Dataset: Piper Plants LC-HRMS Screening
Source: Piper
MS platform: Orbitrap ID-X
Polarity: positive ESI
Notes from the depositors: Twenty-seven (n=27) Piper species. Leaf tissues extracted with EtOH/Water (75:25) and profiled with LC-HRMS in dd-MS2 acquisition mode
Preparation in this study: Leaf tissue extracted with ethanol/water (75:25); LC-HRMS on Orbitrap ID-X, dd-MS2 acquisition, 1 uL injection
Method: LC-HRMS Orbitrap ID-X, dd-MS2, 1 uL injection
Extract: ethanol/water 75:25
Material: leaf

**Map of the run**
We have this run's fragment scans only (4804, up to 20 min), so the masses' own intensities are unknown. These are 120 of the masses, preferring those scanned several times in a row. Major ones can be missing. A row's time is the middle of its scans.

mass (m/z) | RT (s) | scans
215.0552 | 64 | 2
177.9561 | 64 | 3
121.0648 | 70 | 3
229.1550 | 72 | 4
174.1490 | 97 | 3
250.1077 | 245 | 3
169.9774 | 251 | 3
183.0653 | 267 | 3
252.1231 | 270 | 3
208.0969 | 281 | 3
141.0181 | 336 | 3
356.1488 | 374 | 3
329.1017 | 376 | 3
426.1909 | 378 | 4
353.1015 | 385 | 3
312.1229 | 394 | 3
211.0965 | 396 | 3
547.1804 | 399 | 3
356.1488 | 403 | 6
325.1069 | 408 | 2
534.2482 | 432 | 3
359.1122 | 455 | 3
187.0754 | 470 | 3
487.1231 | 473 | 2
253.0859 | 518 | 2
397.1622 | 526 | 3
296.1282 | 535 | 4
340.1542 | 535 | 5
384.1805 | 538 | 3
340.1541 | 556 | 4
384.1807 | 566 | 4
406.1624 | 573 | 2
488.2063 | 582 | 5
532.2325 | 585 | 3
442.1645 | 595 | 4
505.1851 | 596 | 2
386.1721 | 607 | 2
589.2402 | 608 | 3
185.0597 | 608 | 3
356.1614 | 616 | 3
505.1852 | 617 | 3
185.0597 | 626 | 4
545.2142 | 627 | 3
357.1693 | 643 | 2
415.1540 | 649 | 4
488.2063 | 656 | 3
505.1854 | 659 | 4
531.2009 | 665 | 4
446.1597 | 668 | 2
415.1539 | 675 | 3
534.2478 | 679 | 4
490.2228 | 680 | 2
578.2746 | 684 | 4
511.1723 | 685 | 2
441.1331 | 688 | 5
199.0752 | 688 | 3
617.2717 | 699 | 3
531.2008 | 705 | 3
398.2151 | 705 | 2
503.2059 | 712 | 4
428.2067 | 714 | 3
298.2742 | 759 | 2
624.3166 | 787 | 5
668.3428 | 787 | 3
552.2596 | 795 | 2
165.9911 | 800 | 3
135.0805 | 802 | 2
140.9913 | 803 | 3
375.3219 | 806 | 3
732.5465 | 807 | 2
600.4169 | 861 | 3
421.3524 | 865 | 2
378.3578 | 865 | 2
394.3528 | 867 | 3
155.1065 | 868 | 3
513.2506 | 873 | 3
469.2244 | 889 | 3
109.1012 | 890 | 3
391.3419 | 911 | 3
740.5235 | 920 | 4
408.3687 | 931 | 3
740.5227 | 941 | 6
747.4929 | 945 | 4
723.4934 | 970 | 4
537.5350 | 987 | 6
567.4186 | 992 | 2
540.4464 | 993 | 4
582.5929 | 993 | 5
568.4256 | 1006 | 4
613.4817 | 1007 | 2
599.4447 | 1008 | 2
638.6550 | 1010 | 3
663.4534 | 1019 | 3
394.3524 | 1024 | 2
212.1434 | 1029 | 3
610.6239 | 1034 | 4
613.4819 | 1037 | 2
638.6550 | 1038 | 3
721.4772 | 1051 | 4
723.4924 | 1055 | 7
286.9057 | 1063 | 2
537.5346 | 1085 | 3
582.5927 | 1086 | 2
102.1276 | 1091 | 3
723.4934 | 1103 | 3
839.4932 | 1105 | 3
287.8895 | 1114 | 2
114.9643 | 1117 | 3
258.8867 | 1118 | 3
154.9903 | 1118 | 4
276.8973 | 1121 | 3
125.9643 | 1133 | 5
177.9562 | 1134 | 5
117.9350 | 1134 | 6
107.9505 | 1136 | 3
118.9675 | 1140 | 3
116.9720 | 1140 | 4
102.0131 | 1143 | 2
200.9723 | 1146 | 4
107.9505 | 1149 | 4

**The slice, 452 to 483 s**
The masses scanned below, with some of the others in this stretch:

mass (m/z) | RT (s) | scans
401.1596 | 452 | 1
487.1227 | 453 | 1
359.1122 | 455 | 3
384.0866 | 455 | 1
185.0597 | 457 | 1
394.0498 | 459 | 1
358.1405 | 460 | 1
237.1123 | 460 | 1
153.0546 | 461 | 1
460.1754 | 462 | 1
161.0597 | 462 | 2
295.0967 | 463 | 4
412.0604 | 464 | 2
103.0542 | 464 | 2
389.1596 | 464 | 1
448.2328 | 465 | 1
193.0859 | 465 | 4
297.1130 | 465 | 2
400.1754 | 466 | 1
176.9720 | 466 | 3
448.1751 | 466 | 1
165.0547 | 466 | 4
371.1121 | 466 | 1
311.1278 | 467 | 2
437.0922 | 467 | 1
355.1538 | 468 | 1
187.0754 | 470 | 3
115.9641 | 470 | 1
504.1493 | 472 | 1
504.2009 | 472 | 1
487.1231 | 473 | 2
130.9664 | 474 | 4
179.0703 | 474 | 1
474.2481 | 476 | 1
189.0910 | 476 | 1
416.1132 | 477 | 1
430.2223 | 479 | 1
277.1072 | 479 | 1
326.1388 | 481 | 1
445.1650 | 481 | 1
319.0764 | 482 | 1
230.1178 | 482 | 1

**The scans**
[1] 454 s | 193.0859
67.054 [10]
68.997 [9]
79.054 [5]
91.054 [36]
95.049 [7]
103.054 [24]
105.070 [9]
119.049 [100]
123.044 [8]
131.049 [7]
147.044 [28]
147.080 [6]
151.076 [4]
The ion is C11H13O3+. Estimated probability 1.00.
Fragment ions: 67.054 C5H7+ | 68.997 C3HO2+ | 79.054 C6H7+ | 91.054 C7H7+ | 95.049 C6H7O+ (loss of C5H6O2) | 103.054 C8H7+ (loss of C3H6O3) | 105.070 C8H9+ (loss of C3H4O3) | 119.049 C8H7O+ (loss of C3H6O2) | 123.044 C7H7O2+ (loss of C4H6O) | 131.049 C9H7O+ (loss of C2H6O2) | 147.044 C9H7O2+ (loss of C2H6O) | 147.080 C10H11O+ (loss of CH2O2) | 151.076 C9H11O2+ (loss of C2H2O)

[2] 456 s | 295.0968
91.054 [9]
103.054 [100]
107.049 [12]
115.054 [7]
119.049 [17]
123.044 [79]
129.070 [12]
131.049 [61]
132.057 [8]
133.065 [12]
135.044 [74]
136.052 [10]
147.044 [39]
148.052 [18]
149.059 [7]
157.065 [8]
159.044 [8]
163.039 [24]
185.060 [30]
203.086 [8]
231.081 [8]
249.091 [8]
The ion is C18H15O4+. Estimated probability 0.99.
Fragment ions: 91.054 C7H7+ | 103.054 C8H7+ | 107.049 C7H7O+ | 115.054 C9H7+ | 119.049 C8H7O+ | 123.044 C7H7O2+ | 129.070 C10H9+ | 131.049 C9H7O+ | 133.065 C9H9O+ | 135.044 C8H7O2+ | 147.044 C9H7O2+ | 148.052 C9H8O2+• | 149.059 C9H9O2+ | 157.065 C11H9O+ | 159.044 C10H7O2+ | 163.039 C9H7O3+ | 185.060 C12H9O2+ | 203.086 C16H11+ (loss of C2H4O4) | 249.091 C17H13O2+ (loss of CH2O2)

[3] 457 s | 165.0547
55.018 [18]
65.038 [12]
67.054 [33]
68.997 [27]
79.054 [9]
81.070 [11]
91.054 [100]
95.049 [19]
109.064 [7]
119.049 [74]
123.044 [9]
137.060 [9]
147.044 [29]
The ion is C9H9O3+. Estimated probability 1.00.
Fragment ions: 55.018 C3H3O+ | 65.038 C5H5+ | 67.054 C5H7+ (loss of C4H2O3) | 68.997 C3HO2+ (loss of C6H8O) | 79.054 C6H7+ (loss of C3H2O3) | 81.070 C6H9+ (loss of C3O3) | 91.054 C7H7+ (loss of C2H2O3) | 95.049 C6H7O+ (loss of C3H2O2) | 109.064 C7H9O+ (loss of C2O2) | 119.049 C8H7O+ (loss of CH2O2) | 123.044 C7H7O2+ (loss of C2H2O) | 137.060 C8H9O2+ (loss of CO) | 147.044 C9H7O2+ (loss of H2O)

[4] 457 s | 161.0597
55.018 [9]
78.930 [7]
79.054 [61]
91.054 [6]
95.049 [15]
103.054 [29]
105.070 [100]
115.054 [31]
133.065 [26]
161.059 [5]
The ion is C10H9O2+. Estimated probability 1.00.
Fragment ions: 55.018 C3H3O+ | 79.054 C6H7+ (loss of C4H2O2) | 91.054 C7H7+ (loss of C3H2O2) | 95.049 C6H7O+ (loss of C4H2O) | 103.054 C8H7+ (loss of C2H2O2) | 105.070 C8H9+ (loss of C2O2) | 115.054 C9H7+ (loss of CH2O2) | 133.065 C9H9O+ (loss of CO) | 161.059 C10H9O2+ (precursor)

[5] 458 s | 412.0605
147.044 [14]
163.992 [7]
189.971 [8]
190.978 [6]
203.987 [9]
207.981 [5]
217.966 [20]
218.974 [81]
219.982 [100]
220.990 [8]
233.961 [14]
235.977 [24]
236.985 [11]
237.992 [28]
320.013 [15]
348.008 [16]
Tentative formulas, best first: C14H19N3NaO6S2+ 0.23. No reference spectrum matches.

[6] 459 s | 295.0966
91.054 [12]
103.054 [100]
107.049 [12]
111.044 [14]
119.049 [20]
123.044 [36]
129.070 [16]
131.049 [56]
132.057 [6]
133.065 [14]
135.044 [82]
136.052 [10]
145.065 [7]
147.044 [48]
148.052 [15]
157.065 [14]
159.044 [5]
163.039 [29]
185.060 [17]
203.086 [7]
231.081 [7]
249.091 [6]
The ion is C18H15O4+. Estimated probability 0.99.
Fragment ions: 91.054 C7H7+ | 103.054 C8H7+ | 107.049 C7H7O+ | 111.044 C6H7O2+ | 119.049 C8H7O+ | 123.044 C7H7O2+ | 129.070 C10H9+ | 131.049 C9H7O+ | 133.065 C9H9O+ | 135.044 C8H7O2+ | 136.052 C8H8O2+• | 145.065 C10H9O+ | 147.044 C9H7O2+ | 148.052 C9H8O2+• | 157.065 C11H9O+ | 159.044 C10H7O2+ | 163.039 C9H7O3+ | 185.060 C12H9O2+ | 203.086 C16H11+ (loss of C2H4O4) | 249.091 C17H13O2+ (loss of CH2O2)

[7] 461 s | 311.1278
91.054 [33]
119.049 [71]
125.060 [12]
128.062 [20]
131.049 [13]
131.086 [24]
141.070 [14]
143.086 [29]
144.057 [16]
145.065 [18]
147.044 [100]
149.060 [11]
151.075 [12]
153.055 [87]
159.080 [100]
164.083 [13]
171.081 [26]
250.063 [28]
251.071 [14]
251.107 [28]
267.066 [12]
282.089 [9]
The ion is C19H19O4+. Estimated probability 0.99.
Fragment ions: 91.054 C7H7+ | 119.049 C8H7O+ | 125.060 C7H9O2+ | 128.062 C10H8+• | 131.049 C9H7O+ | 131.086 C10H11+ | 141.070 C11H9+ | 143.086 C11H11+ | 144.057 C10H8O+• | 145.065 C10H9O+ | 147.044 C9H7O2+ | 149.060 C9H9O2+ | 151.075 C9H11O2+ | 153.055 C8H9O3+ | 159.080 C11H11O+ | 164.083 C10H12O2+• | 171.081 C12H11O+ | 250.063 C16H10O3+• | 251.107 C17H15O2+ (loss of C2H4O2)

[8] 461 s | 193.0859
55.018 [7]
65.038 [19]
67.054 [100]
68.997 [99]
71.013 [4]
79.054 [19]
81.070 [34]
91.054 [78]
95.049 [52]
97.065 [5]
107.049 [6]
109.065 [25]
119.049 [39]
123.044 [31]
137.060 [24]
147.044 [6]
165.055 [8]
The ion is C11H13O3+. Estimated probability 1.00.
Fragment ions: 55.018 C3H3O+ | 65.038 C5H5+ | 67.054 C5H7+ | 68.997 C3HO2+ | 71.013 C3H3O2+ | 79.054 C6H7+ | 81.070 C6H9+ | 91.054 C7H7+ | 95.049 C6H7O+ (loss of C5H6O2) | 97.065 C6H9O+ (loss of C5H4O2) | 107.049 C7H7O+ (loss of C4H6O2) | 109.065 C7H9O+ (loss of C4H4O2) | 119.049 C8H7O+ (loss of C3H6O2) | 123.044 C7H7O2+ (loss of C4H6O) | 137.060 C8H9O2+ (loss of C3H4O) | 147.044 C9H7O2+ (loss of C2H6O) | 165.055 C9H9O3+ (loss of C2H4)

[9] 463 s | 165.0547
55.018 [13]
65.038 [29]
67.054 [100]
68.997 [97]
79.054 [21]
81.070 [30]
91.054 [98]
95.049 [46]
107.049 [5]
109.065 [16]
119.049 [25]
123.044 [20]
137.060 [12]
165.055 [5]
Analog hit: 4-Hydroxycoumarin | O=c1cc(O)oc2ccccc12 | [M+H]+ | delta +2.0157 | +H2. Formula C9H8O3, [M+H]+. Treat the relationship as a lead only.
Fragment ions: 65.038 C5H5+ | 67.054 C5H7+ (loss of C4H2O3) | 68.997 C3HO2+ (loss of C6H8O) | 79.054 C6H7+ (loss of C3H2O3) | 81.070 C6H9+ (loss of C3O3) | 91.054 C7H7+ (loss of C2H2O3) | 95.049 C6H7O+ (loss of C3H2O2) | 107.049 C7H7O+ (loss of C2H2O2) | 109.065 C7H9O+ (loss of C2O2) | 123.044 C7H7O2+ (loss of C2H2O) | 165.055 C9H9O3+ (precursor)

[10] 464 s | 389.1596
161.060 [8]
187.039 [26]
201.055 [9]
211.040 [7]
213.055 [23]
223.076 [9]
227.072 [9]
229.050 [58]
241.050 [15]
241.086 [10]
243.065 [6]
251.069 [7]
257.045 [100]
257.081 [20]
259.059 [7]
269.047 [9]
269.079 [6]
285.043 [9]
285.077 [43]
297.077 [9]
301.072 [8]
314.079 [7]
The ion is C21H25O7+.

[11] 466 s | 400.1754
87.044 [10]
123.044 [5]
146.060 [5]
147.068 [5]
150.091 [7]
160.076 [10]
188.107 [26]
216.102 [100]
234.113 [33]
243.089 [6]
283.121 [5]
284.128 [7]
The ion is C22H26NO6+. Estimated probability 0.93.
Fragment ions: 87.044 C4H7O2+ | 123.044 C7H7O2+ | 146.060 C9H8NO+ | 150.091 C9H12NO+ | 160.076 C10H10NO+ | 188.107 C12H14NO+ | 216.102 C13H14NO2+ | 234.113 C13H16NO3+ | 284.128 C17H18NO3+

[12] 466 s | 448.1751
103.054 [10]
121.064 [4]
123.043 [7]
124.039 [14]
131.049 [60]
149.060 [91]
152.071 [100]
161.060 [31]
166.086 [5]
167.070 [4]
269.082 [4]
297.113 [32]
Fragments with one fitting formula: 166.086 C9H12NO2+, 152.071 C8H10NO2+, 124.039 C6H6NO2+, 123.043 C7H7O2+, 103.054 C8H7+. Tentative formulas, best first: C18H30N3O8S+ 0.48. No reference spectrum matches.

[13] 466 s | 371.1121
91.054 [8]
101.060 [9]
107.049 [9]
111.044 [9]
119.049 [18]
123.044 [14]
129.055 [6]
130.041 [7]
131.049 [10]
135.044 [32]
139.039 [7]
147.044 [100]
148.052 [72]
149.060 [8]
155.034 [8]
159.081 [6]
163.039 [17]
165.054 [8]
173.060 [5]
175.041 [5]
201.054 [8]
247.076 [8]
C20H19O7+; most likely C20H18O7 as [M+H]+. No structure assigned. Estimated probability 0.84.
Fragment ions: 91.054 C7H7+ | 101.060 C5H9O2+ | 107.049 C7H7O+ | 111.044 C6H7O2+ | 119.049 C8H7O+ | 123.044 C7H7O2+ | 129.055 C6H9O3+ | 131.049 C9H7O+ | 135.044 C8H7O2+ | 139.039 C7H7O3+ | 147.044 C9H7O2+ | 148.052 C9H8O2+• | 149.060 C9H9O2+ | 155.034 C7H7O4+ | 163.039 C9H7O3+ | 165.054 C9H9O3+ | 173.060 C11H9O2+ | 201.054 C12H9O3+

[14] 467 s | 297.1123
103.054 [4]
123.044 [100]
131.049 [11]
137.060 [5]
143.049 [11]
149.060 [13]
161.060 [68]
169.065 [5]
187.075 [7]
The ion is C18H17O4+. Estimated probability 1.00.
Fragment ions: 103.054 C8H7+ | 123.044 C7H7O2+ | 131.049 C9H7O+ | 137.060 C8H9O2+ | 143.049 C10H7O+ | 149.060 C9H9O2+ | 161.060 C10H9O2+ | 169.065 C12H9O+ | 187.075 C12H11O2+

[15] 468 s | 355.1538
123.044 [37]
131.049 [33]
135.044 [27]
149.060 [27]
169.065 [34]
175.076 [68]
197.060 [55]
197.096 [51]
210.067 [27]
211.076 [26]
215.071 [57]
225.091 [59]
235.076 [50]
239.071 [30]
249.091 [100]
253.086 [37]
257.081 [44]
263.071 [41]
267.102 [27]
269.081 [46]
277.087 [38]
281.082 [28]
C21H23O5+; most likely C21H22O5 as [M+H]+. No structure assigned. Estimated probability 0.78.
Fragment ions: 123.044 C7H7O2+ | 131.049 C9H7O+ | 135.044 C8H7O2+ | 149.060 C9H9O2+ | 169.065 C12H9O+ | 175.076 C11H11O2+ | 197.060 C13H9O2+ | 197.096 C14H13O+ | 210.067 C14H10O2+• | 211.076 C14H11O2+ | 225.091 C15H13O2+ | 249.091 C17H13O2+ | 257.081 C15H13O4+ (loss of C6H10O) | 269.081 C16H13O4+ (loss of C5H10O)
Structure candidates for C21H22O5 [M+H]+, most likely first: Cristacarpin, COc1ccc2c(c1CC=C(C)C)OC1c3ccc(O)cc3OCC21O, p=0.14 | Glyceollin IV, COc1cc2c(cc1CC=C(C)C)C1Oc3cc(O)ccc3C1(O)CO2, p=0.05 | not listed, p=0.81

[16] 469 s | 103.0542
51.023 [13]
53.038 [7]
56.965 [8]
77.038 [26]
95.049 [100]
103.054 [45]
The ion is C8H7+. Some main peaks are unassigned, so the spectrum may be mixed.

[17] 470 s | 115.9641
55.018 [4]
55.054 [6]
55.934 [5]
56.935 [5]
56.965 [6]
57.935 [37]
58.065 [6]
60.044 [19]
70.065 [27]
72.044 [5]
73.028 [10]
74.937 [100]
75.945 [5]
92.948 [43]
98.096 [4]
Likely nickel adduct ion: NiC2H4NO+. Estimated probability 0.86.

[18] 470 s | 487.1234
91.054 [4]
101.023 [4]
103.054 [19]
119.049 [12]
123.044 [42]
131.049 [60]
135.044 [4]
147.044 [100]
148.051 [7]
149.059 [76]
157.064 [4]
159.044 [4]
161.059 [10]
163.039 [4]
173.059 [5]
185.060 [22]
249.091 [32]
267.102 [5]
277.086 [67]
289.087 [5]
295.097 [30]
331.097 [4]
Tentative composition C24H23O11+. Estimated probability 0.88.
Fragment ions: 91.054 C7H7+ | 101.023 C4H5O3+ | 103.054 C8H7+ | 119.049 C8H7O+ | 123.044 C7H7O2+ | 131.049 C9H7O+ | 135.044 C8H7O2+ | 147.044 C9H7O2+ | 149.059 C9H9O2+ | 157.064 C11H9O+ | 159.044 C10H7O2+ | 161.059 C10H9O2+ | 163.039 C9H7O3+ | 173.059 C11H9O2+ | 185.060 C12H9O2+ | 249.091 C17H13O2+ | 267.102 C17H15O3+

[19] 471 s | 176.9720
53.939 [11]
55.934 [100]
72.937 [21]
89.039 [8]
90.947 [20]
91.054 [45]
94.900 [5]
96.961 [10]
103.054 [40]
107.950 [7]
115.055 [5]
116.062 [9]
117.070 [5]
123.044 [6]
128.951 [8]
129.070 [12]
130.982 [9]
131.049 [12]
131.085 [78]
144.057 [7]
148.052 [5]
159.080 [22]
Reads as inorganic or metal-containing ion. This scan alone may not settle the call. Estimated probability 0.78.

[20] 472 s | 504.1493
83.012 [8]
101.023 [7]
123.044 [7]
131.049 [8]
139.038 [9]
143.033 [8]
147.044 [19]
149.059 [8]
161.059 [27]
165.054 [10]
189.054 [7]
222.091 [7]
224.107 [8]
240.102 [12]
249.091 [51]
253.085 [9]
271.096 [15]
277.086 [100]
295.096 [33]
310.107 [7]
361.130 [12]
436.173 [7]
Tentative composition C24H26NO11+. Another ion of the same compound would help confirm this. Estimated probability 0.73.
Fragment ions: 83.012 C4H3O2+ | 101.023 C4H5O3+ | 123.044 C7H7O2+ | 131.049 C9H7O+ | 139.038 C7H7O3+ | 143.033 C6H7O4+ | 147.044 C9H7O2+ | 149.059 C9H9O2+ | 161.059 C10H9O2+ | 165.054 C9H9O3+ | 189.054 C11H9O3+ | 222.091 C15H12NO+ | 224.107 C15H14NO+ | 240.102 C15H14NO2+ | 249.091 C17H13O2+ | 253.085 C16H13O3+ | 271.096 C16H15O4+ | 277.086 C18H13O3+ | 295.096 C18H15O4+ | 310.107 C18H16NO4+ | 361.130 C22H19NO4+•

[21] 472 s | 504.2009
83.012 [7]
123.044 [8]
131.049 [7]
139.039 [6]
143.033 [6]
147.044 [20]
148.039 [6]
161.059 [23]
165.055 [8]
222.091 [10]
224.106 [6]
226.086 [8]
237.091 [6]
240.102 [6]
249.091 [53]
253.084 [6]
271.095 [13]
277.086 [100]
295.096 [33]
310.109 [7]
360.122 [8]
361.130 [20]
Fragments with one fitting formula: 148.039 C8H6NO2+, 139.039 C7H7O3+, 123.044 C7H7O2+, 83.012 C4H3O2+. Tentative formulas, best first: C21H34N3O9S+ 0.11. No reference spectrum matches.

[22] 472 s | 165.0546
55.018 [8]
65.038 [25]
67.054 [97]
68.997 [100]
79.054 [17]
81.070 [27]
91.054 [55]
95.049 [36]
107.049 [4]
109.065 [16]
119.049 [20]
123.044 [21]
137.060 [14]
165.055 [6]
Level 3: related to the [M+H]+ ion of 7-Hydroxy-4-benzopyrone, O=c1ccoc2cc(O)ccc12, with +H2 (+2.0157 Da). Ion C9H9O3+, neutral C9H8O3. The scaffold is a hypothesis.
Fragment ions: 55.018 C3H3O+ | 65.038 C5H5+ | 67.054 C5H7+ (loss of C4H2O3) | 68.997 C3HO2+ (loss of C6H8O) | 79.054 C6H7+ (loss of C3H2O3) | 81.070 C6H9+ (loss of C3O3) | 91.054 C7H7+ (loss of C2H2O3) | 95.049 C6H7O+ (loss of C3H2O2) | 107.049 C7H7O+ (loss of C2H2O2) | 109.065 C7H9O+ (loss of C2O2) | 137.060 C8H9O2+ (loss of CO) | 165.055 C9H9O3+ (precursor)

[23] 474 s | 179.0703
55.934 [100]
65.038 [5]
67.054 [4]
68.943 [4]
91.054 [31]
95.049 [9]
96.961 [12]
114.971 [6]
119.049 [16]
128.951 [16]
The ion is C10H11O3+. This scan alone may not settle the call. Some main peaks are unassigned, so the spectrum may be mixed.

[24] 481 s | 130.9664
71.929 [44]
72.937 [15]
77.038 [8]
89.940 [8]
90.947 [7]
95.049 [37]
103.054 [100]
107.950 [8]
Reads as inorganic or metal-containing ion. This scan alone may not settle the call. Estimated probability 0.78.

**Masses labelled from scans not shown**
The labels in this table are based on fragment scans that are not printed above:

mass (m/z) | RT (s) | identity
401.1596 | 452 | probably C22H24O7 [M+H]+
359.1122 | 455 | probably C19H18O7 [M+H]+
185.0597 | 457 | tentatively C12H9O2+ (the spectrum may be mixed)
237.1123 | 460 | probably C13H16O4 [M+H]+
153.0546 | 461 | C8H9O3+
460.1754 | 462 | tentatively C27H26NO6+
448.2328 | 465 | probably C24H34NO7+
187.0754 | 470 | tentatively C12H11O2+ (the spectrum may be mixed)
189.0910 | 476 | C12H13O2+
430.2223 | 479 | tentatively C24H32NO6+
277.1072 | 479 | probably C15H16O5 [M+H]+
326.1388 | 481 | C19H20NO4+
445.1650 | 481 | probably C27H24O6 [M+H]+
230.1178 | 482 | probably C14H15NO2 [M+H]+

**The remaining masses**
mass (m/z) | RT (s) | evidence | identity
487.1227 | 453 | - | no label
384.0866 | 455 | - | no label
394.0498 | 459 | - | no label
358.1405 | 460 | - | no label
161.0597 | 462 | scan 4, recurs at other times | C10H9O2+ (perhaps background, or a peak's tail)
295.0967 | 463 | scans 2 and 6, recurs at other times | C18H15O4+ (perhaps background, or a peak's tail)
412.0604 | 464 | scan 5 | no label
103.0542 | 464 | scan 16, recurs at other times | probably C8H7+ (the spectrum may be mixed) (perhaps background, or a peak's tail)
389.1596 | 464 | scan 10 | probably C21H25O7+
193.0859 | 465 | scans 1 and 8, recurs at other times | C11H13O3+ (perhaps background, or a peak's tail)
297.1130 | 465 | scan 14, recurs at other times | C18H17O4+ (perhaps background, or a peak's tail)
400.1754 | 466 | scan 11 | C22H26NO6+
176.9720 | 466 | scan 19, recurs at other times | probably an inorganic or metal-containing ion (perhaps background, or a peak's tail)
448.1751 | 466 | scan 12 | no label
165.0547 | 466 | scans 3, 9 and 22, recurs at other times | probably C9H8O3 [M+H]+ (perhaps background, or a peak's tail)
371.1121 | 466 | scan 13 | probably C20H18O7 [M+H]+
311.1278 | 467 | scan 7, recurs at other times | C19H19O4+ (perhaps background, or a peak's tail)
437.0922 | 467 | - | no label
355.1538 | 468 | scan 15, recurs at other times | probably C21H22O5 [M+H]+ (perhaps background, or a peak's tail)
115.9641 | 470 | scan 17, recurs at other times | probably a nickel adduct ion (perhaps background, or a peak's tail)
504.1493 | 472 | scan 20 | tentatively C24H26NO11+
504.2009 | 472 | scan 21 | no label
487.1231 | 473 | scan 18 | tentatively C24H23O11+
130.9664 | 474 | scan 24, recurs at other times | probably an inorganic or metal-containing ion (perhaps background, or a peak's tail)
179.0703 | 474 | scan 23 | probably C10H11O3+ (the spectrum may be mixed)
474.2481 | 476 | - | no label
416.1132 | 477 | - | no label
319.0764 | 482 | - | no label